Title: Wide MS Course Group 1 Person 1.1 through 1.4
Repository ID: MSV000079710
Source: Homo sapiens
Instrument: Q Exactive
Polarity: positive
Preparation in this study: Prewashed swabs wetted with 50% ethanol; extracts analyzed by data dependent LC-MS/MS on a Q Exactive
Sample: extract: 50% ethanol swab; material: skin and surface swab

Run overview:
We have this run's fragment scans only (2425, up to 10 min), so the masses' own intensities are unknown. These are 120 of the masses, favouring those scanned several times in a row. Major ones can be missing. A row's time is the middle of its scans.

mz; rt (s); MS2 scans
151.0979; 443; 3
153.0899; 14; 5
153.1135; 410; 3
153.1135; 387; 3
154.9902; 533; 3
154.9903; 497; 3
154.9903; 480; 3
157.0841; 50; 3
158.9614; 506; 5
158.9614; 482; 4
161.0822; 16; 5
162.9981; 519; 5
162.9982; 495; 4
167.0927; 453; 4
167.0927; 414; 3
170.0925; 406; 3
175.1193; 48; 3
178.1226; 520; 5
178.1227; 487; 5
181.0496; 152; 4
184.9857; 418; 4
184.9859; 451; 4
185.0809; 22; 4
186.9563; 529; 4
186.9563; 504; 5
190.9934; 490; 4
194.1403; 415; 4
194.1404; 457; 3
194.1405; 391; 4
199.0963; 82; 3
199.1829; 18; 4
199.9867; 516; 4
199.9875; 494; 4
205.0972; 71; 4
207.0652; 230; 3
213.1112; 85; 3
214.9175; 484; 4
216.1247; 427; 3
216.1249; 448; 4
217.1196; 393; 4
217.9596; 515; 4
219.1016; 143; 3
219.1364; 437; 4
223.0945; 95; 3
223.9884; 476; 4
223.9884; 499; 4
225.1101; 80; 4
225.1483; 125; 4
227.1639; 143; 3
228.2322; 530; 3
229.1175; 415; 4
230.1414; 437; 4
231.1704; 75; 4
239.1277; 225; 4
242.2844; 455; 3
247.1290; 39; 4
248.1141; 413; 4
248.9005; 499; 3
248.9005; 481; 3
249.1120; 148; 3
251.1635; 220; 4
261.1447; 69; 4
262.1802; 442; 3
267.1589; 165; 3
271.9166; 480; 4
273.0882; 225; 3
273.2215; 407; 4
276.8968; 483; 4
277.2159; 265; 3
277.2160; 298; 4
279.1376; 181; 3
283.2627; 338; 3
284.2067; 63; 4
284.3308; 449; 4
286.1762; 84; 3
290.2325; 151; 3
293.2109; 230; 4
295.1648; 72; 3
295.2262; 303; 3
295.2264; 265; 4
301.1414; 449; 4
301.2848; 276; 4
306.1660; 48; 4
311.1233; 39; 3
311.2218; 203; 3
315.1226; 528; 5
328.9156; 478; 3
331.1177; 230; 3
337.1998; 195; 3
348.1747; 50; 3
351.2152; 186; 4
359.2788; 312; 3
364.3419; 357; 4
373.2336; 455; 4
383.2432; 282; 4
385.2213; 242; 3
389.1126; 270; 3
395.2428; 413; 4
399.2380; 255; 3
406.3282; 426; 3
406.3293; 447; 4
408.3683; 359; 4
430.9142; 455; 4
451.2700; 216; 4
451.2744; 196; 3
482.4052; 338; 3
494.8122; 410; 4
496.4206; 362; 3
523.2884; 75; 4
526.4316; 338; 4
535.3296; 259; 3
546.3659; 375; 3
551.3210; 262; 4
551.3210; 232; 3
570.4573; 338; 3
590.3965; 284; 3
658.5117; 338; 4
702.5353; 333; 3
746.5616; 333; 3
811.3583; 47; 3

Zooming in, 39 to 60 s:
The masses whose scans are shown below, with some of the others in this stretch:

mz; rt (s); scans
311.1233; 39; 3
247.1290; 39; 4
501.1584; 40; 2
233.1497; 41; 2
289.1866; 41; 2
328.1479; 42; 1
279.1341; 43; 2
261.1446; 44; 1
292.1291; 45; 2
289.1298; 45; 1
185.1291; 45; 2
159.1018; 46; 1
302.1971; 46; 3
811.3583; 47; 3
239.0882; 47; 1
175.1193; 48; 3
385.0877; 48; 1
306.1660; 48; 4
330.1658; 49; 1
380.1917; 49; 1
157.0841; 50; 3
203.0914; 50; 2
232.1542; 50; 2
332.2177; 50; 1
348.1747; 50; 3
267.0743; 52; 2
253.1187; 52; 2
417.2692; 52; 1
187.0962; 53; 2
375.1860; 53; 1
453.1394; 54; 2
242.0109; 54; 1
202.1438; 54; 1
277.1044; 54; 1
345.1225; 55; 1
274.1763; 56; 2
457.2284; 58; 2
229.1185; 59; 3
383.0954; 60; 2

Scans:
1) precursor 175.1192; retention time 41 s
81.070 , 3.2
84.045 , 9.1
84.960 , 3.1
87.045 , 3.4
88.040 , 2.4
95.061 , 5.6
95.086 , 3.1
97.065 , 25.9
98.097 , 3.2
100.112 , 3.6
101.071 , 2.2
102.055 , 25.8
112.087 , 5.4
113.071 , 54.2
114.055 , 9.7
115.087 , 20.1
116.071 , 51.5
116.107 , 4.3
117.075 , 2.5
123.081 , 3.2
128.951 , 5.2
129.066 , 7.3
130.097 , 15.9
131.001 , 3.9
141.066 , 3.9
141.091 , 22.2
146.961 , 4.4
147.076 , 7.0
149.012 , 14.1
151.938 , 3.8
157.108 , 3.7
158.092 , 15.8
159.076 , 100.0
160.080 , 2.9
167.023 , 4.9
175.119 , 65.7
Fragments: 116.071 C5H10NO2+, 113.071 C5H9N2O+, 102.055 C4H8NO2+. The ion is C6H15N4O2+.

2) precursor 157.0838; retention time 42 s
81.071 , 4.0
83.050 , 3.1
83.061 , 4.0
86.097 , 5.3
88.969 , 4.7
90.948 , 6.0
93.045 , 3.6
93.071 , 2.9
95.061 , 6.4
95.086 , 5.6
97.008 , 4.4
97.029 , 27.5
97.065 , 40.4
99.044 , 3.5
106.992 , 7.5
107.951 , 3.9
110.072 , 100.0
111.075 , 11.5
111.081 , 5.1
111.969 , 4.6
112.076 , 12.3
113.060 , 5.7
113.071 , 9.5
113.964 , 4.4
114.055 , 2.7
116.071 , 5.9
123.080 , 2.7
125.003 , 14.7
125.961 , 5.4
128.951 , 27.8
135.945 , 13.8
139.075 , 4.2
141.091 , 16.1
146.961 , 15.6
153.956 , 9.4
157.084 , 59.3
Tentative composition C6H14NaO3+. This spectrum alone may not be enough to confirm it.

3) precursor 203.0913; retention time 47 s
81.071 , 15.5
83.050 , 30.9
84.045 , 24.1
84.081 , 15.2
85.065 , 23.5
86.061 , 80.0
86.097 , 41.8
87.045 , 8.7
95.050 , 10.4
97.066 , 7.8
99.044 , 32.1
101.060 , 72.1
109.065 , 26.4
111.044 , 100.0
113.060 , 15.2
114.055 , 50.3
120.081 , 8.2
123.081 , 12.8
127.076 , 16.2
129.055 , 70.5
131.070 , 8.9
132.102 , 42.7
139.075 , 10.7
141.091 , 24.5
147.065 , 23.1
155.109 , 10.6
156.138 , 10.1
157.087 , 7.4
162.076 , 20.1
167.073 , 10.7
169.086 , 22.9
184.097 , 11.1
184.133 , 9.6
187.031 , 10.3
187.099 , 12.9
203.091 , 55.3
Mass differences fit CH2O2 + H2O to 139.075. Small ions: 129.055 C6H9O3+, 111.044 C6H7O2+, 101.060 C5H9O2+, 99.044 C5H7O2+, 86.061 C4H8NO+.

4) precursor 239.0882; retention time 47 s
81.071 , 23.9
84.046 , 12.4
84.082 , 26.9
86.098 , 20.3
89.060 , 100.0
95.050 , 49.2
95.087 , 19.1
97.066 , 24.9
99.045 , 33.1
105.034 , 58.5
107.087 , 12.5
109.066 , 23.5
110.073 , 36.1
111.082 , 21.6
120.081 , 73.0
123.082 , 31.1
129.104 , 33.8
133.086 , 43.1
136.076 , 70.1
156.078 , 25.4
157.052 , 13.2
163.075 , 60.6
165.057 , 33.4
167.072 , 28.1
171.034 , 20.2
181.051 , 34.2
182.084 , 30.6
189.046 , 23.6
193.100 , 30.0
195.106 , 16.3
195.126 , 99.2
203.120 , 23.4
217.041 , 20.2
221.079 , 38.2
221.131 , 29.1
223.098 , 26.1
Small ions: 133.086 C6H13O3+, 95.050 C6H7O+, 89.060 C4H9O2+. Often a marker: 133.086 (polyethylene glycol unit), 89.060 (polyethylene glycol unit); isomers are possible.

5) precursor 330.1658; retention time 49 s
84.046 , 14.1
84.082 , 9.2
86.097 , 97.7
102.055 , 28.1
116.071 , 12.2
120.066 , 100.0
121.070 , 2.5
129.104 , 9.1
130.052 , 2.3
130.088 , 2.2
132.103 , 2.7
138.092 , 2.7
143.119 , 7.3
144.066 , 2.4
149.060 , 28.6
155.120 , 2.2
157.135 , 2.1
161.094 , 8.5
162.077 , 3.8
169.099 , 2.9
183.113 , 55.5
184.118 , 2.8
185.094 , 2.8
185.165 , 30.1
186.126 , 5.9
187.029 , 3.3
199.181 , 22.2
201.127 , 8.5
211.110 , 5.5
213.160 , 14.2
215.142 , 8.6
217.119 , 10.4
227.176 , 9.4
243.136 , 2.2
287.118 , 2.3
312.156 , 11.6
Peaks explained: 183.113 C9H15N2O2+, 120.066 C4H10NO3+, 86.097 C5H12N+. Tentative composition C14H24N3O6+.

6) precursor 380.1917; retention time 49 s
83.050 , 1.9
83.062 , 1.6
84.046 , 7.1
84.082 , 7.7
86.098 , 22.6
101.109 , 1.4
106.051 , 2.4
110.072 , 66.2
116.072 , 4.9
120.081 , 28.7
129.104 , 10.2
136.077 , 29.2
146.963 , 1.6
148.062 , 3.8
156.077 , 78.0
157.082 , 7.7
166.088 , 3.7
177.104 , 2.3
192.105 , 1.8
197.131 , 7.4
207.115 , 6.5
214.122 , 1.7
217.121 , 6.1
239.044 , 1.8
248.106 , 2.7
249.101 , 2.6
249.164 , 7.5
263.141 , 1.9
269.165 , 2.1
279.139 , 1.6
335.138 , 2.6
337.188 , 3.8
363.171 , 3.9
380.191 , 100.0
Small ions: 156.077 C6H10N3O2+, 120.081 C8H10N+. Often a marker: 120.081 (phenylalanine immonium); isomers are possible.

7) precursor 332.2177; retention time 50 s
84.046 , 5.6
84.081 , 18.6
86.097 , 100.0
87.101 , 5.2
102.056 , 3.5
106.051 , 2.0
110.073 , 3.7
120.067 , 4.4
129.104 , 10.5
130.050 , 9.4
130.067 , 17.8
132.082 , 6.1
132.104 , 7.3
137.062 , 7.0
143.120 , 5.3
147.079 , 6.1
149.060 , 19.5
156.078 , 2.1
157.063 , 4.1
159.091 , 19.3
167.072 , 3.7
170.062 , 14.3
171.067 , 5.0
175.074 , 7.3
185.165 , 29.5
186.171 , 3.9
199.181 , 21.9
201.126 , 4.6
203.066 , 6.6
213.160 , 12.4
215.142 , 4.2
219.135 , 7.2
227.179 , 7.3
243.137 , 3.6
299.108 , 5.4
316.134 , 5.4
Peaks explained: 185.165 C10H21N2O+, 86.097 C5H12N+. Ion C15H30N3O5+, likely [M+H]+ of C15H29N3O5; structure open.
Structure candidates for C15H29N3O5 [M+H]+, most likely first:
Ile-Ile-Ser, CCC(C)C(N)C(=O)NC(C(=O)NC(CO)C(=O)O)C(C)CC: 0.08
Ile-Leu-Ser, CCC(C)C(N)C(=O)NC(CC(C)C)C(=O)NC(CO)C(=O)O: 0.08
Ile-Ser-Ile, CCC(C)C(N)C(=O)NC(CO)C(=O)NC(C(=O)O)C(C)CC: 0.07
Leu-Ser-Leu, CC(C)CC(N)C(=O)NC(CO)C(=O)NC(CC(C)C)C(=O)O: 0.06
Leu-Ile-Ser, CCC(C)C(NC(=O)C(N)CC(C)C)C(=O)NC(CO)C(=O)O: 0.04
none of these: 0.67

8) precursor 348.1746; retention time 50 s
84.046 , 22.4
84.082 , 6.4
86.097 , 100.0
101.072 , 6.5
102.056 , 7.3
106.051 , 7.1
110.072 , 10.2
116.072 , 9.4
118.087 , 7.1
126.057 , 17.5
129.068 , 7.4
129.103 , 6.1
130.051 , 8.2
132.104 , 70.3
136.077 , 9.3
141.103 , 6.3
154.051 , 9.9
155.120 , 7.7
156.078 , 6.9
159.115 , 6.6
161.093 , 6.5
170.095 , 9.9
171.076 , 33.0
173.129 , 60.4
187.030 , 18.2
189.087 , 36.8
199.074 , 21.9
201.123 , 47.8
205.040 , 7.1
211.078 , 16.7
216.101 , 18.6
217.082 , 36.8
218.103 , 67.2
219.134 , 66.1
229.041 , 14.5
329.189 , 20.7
Assigned product ions: 219.134 C9H19N2O4+, 218.103 C9H16NO5+, 86.097 C5H12N+. Tentative composition C14H26N3O7+.

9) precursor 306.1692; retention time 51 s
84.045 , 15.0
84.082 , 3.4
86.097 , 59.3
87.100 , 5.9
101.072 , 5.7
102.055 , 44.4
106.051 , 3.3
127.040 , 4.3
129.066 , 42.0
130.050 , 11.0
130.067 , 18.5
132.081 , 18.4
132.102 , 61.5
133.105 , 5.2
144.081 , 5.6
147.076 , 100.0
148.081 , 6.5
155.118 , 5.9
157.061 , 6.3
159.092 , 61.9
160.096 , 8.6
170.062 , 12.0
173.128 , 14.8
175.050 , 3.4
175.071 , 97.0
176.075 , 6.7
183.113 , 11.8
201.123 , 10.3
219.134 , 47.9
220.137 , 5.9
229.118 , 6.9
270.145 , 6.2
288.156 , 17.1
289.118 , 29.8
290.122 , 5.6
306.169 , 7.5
Small ions: 159.092 C10H11N2+, 132.102 C6H14NO2+, 129.066 C5H9N2O2+, 102.055 C4H8NO2+, 86.097 C5H12N+. Often a marker: 159.092 (tryptophan immonium), 86.097 (leucine or isoleucine immonium); isomers are possible.

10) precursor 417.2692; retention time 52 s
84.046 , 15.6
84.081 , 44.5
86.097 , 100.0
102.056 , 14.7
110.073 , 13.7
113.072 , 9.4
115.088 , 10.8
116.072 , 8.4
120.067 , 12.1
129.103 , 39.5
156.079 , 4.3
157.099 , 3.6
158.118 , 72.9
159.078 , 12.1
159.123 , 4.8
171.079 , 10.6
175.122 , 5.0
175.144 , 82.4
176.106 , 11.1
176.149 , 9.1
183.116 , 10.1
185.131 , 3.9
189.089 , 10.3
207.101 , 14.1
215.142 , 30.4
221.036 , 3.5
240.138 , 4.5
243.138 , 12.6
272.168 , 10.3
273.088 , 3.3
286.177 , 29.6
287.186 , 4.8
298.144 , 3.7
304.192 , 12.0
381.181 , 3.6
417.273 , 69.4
Small ions: 158.118 C8H16NO2+, 129.103 C6H13N2O+, 86.097 C5H12N+, 84.081 C5H10N+. Often a marker: 86.097 (leucine or isoleucine immonium), 84.081 (lysine or pipecolate immonium); isomers are possible.

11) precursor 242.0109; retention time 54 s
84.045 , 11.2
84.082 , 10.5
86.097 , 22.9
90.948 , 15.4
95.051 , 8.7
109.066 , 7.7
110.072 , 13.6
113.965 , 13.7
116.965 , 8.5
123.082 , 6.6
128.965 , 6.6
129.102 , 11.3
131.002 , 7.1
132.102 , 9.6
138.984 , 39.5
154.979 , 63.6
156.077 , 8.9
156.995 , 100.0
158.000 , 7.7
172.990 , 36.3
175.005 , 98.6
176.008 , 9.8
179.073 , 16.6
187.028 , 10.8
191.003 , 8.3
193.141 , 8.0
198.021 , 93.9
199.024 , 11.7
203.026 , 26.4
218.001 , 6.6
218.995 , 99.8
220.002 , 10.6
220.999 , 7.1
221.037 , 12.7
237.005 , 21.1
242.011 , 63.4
Probably not a sample metabolite as such: iron adduct ion, FeC8H12NO4+.

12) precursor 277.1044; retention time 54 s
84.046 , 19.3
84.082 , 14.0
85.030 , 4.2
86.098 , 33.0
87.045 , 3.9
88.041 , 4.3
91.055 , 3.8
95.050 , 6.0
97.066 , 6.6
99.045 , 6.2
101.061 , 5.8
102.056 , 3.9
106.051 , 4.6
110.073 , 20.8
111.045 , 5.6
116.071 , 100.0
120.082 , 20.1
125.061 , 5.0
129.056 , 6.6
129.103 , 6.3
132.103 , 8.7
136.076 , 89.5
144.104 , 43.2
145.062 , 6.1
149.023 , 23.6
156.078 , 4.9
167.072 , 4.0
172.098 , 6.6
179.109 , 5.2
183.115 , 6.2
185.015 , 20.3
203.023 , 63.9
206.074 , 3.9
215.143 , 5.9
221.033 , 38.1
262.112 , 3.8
Small ions: 136.076 C8H10NO+, 116.071 C5H10NO2+. Often a marker: 136.076 (tyrosine immonium); isomers are possible.

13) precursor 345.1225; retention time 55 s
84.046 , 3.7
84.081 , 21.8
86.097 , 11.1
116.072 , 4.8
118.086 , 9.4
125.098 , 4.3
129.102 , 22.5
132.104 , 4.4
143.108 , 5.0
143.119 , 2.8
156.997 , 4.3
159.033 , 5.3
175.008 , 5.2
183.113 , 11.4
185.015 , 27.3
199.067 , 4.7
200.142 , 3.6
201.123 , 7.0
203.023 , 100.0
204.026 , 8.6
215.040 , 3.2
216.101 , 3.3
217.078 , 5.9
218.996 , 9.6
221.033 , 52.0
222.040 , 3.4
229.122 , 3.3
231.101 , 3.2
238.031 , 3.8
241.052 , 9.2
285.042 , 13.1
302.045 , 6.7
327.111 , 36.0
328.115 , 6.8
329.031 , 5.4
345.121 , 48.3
Formula candidates: C13H21N4O5S+, score 0.29. Mass differences fit H2O to 327.111. Small ions: 129.102 C6H13N2O+, 118.086 C5H12NO2+, 86.097 C5H12N+, 84.081 C5H10N+. Often a marker: 84.081 (lysine or pipecolate immonium); isomers are possible.

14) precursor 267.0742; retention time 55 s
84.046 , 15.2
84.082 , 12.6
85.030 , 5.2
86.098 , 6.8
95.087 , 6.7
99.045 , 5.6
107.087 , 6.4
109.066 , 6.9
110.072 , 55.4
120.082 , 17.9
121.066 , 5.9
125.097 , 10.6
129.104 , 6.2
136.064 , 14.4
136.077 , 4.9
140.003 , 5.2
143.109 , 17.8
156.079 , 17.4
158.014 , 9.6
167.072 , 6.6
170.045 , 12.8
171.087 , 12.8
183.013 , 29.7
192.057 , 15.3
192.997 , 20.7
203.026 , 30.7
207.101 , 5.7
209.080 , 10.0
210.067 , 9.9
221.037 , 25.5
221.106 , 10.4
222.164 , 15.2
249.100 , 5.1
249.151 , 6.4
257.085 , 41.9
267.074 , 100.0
The ion is C10H16KN2O4+. Another ion of the same compound would help confirm this.

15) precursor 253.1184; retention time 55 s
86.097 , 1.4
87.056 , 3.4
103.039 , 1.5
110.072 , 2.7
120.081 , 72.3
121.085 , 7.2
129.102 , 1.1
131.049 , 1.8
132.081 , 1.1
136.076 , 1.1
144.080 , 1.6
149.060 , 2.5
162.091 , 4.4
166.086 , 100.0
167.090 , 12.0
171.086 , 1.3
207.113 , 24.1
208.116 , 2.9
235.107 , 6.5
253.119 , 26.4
Fragments: 207.113 C11H15N2O2+, 166.086 C9H12NO2+, 120.081 C8H10N+. C12H16N2O4, [M+H]+: Ser-phe or an isomer (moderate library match). NC(CO)C(=O)NC(Cc1ccccc1)C(=O)O

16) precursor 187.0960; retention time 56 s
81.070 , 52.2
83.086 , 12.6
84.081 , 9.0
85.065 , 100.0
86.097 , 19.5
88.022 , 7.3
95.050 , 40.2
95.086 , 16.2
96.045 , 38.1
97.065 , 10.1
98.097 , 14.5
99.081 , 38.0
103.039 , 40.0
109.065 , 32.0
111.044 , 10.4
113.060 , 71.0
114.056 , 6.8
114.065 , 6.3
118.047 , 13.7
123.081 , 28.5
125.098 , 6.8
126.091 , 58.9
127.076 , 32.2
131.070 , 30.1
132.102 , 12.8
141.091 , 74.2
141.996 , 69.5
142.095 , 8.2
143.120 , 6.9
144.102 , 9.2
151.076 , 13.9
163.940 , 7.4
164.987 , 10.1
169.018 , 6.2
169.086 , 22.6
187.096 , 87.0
Mass differences fit H2O to 169.086, 2 H2O to 151.076, CH2O2 to 141.091, C2H4O2 to 127.076. Small ions: 141.091 C8H13O2+, 126.091 C7H12NO+, 113.060 C6H9O2+, 85.065 C5H9O+, 81.070 C6H9+.

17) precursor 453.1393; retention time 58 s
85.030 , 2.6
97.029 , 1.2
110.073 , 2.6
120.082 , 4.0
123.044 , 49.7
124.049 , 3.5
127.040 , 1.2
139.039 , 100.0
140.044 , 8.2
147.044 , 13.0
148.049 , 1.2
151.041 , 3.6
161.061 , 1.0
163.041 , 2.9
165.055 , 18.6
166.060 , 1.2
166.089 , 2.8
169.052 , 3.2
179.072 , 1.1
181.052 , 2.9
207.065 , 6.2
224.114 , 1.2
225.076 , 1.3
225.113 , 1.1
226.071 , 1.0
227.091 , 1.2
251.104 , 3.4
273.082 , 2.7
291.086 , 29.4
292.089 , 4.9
Fragment formulas: 291.086 C15H15O6+, 139.039 C7H7O3+, 123.044 C7H7O2+. [M+H]+ of C21H24O11; a weak lead is Catechin 7-O-glucopyranoside, OCC1OC(Oc2cc(O)c3c(c2)OC(c2ccc(O)c(O)c2)C(O)C3)C(O)C(O)C1O or something close to it. Likely class: Flavonoids.

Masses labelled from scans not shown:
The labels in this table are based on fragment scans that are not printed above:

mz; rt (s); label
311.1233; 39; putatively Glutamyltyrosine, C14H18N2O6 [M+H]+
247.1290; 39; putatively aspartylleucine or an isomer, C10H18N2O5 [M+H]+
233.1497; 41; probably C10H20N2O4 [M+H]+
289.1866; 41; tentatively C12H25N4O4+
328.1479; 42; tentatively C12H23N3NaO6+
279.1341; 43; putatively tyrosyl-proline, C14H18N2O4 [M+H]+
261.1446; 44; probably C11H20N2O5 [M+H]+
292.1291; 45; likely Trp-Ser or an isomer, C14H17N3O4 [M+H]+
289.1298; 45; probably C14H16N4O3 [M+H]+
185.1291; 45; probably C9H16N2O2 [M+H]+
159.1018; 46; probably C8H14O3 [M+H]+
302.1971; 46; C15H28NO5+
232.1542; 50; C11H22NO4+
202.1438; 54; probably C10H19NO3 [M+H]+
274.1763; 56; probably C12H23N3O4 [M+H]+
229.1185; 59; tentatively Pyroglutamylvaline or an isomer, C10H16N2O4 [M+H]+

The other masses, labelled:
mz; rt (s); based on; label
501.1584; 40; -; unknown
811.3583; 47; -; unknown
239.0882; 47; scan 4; unknown
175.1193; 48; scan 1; C6H15N4O2+
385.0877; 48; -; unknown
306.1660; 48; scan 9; unknown
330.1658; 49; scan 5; tentatively C14H24N3O6+
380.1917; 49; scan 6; unknown
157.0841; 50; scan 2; tentatively C6H14NaO3+
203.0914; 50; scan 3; unknown
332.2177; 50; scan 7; probably C15H29N3O5 [M+H]+
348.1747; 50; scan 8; tentatively C14H26N3O7+
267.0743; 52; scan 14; probably C10H16KN2O4+
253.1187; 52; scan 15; tentatively Ser-phe or an isomer, C12H16N2O4 [M+H]+
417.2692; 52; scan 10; unknown
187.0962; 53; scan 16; unknown
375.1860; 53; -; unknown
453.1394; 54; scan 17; tentatively Catechin 7-O-glucopyranoside or an isomer, C21H24O11 [M+H]+
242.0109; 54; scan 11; probably an iron adduct ion
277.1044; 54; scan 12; unknown
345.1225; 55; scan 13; unknown
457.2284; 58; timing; probably [2M+H]+ of the molecule that gives 229.1185 (tentatively Pyroglutamylvaline or an isomer)
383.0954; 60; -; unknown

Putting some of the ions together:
- At 59 s, 2 masses probably come from one molecule, tentatively Pyroglutamylvaline or an isomer (C10H16N2O4): 229.1185 [M+H]+ and 457.2284 [2M+H]+.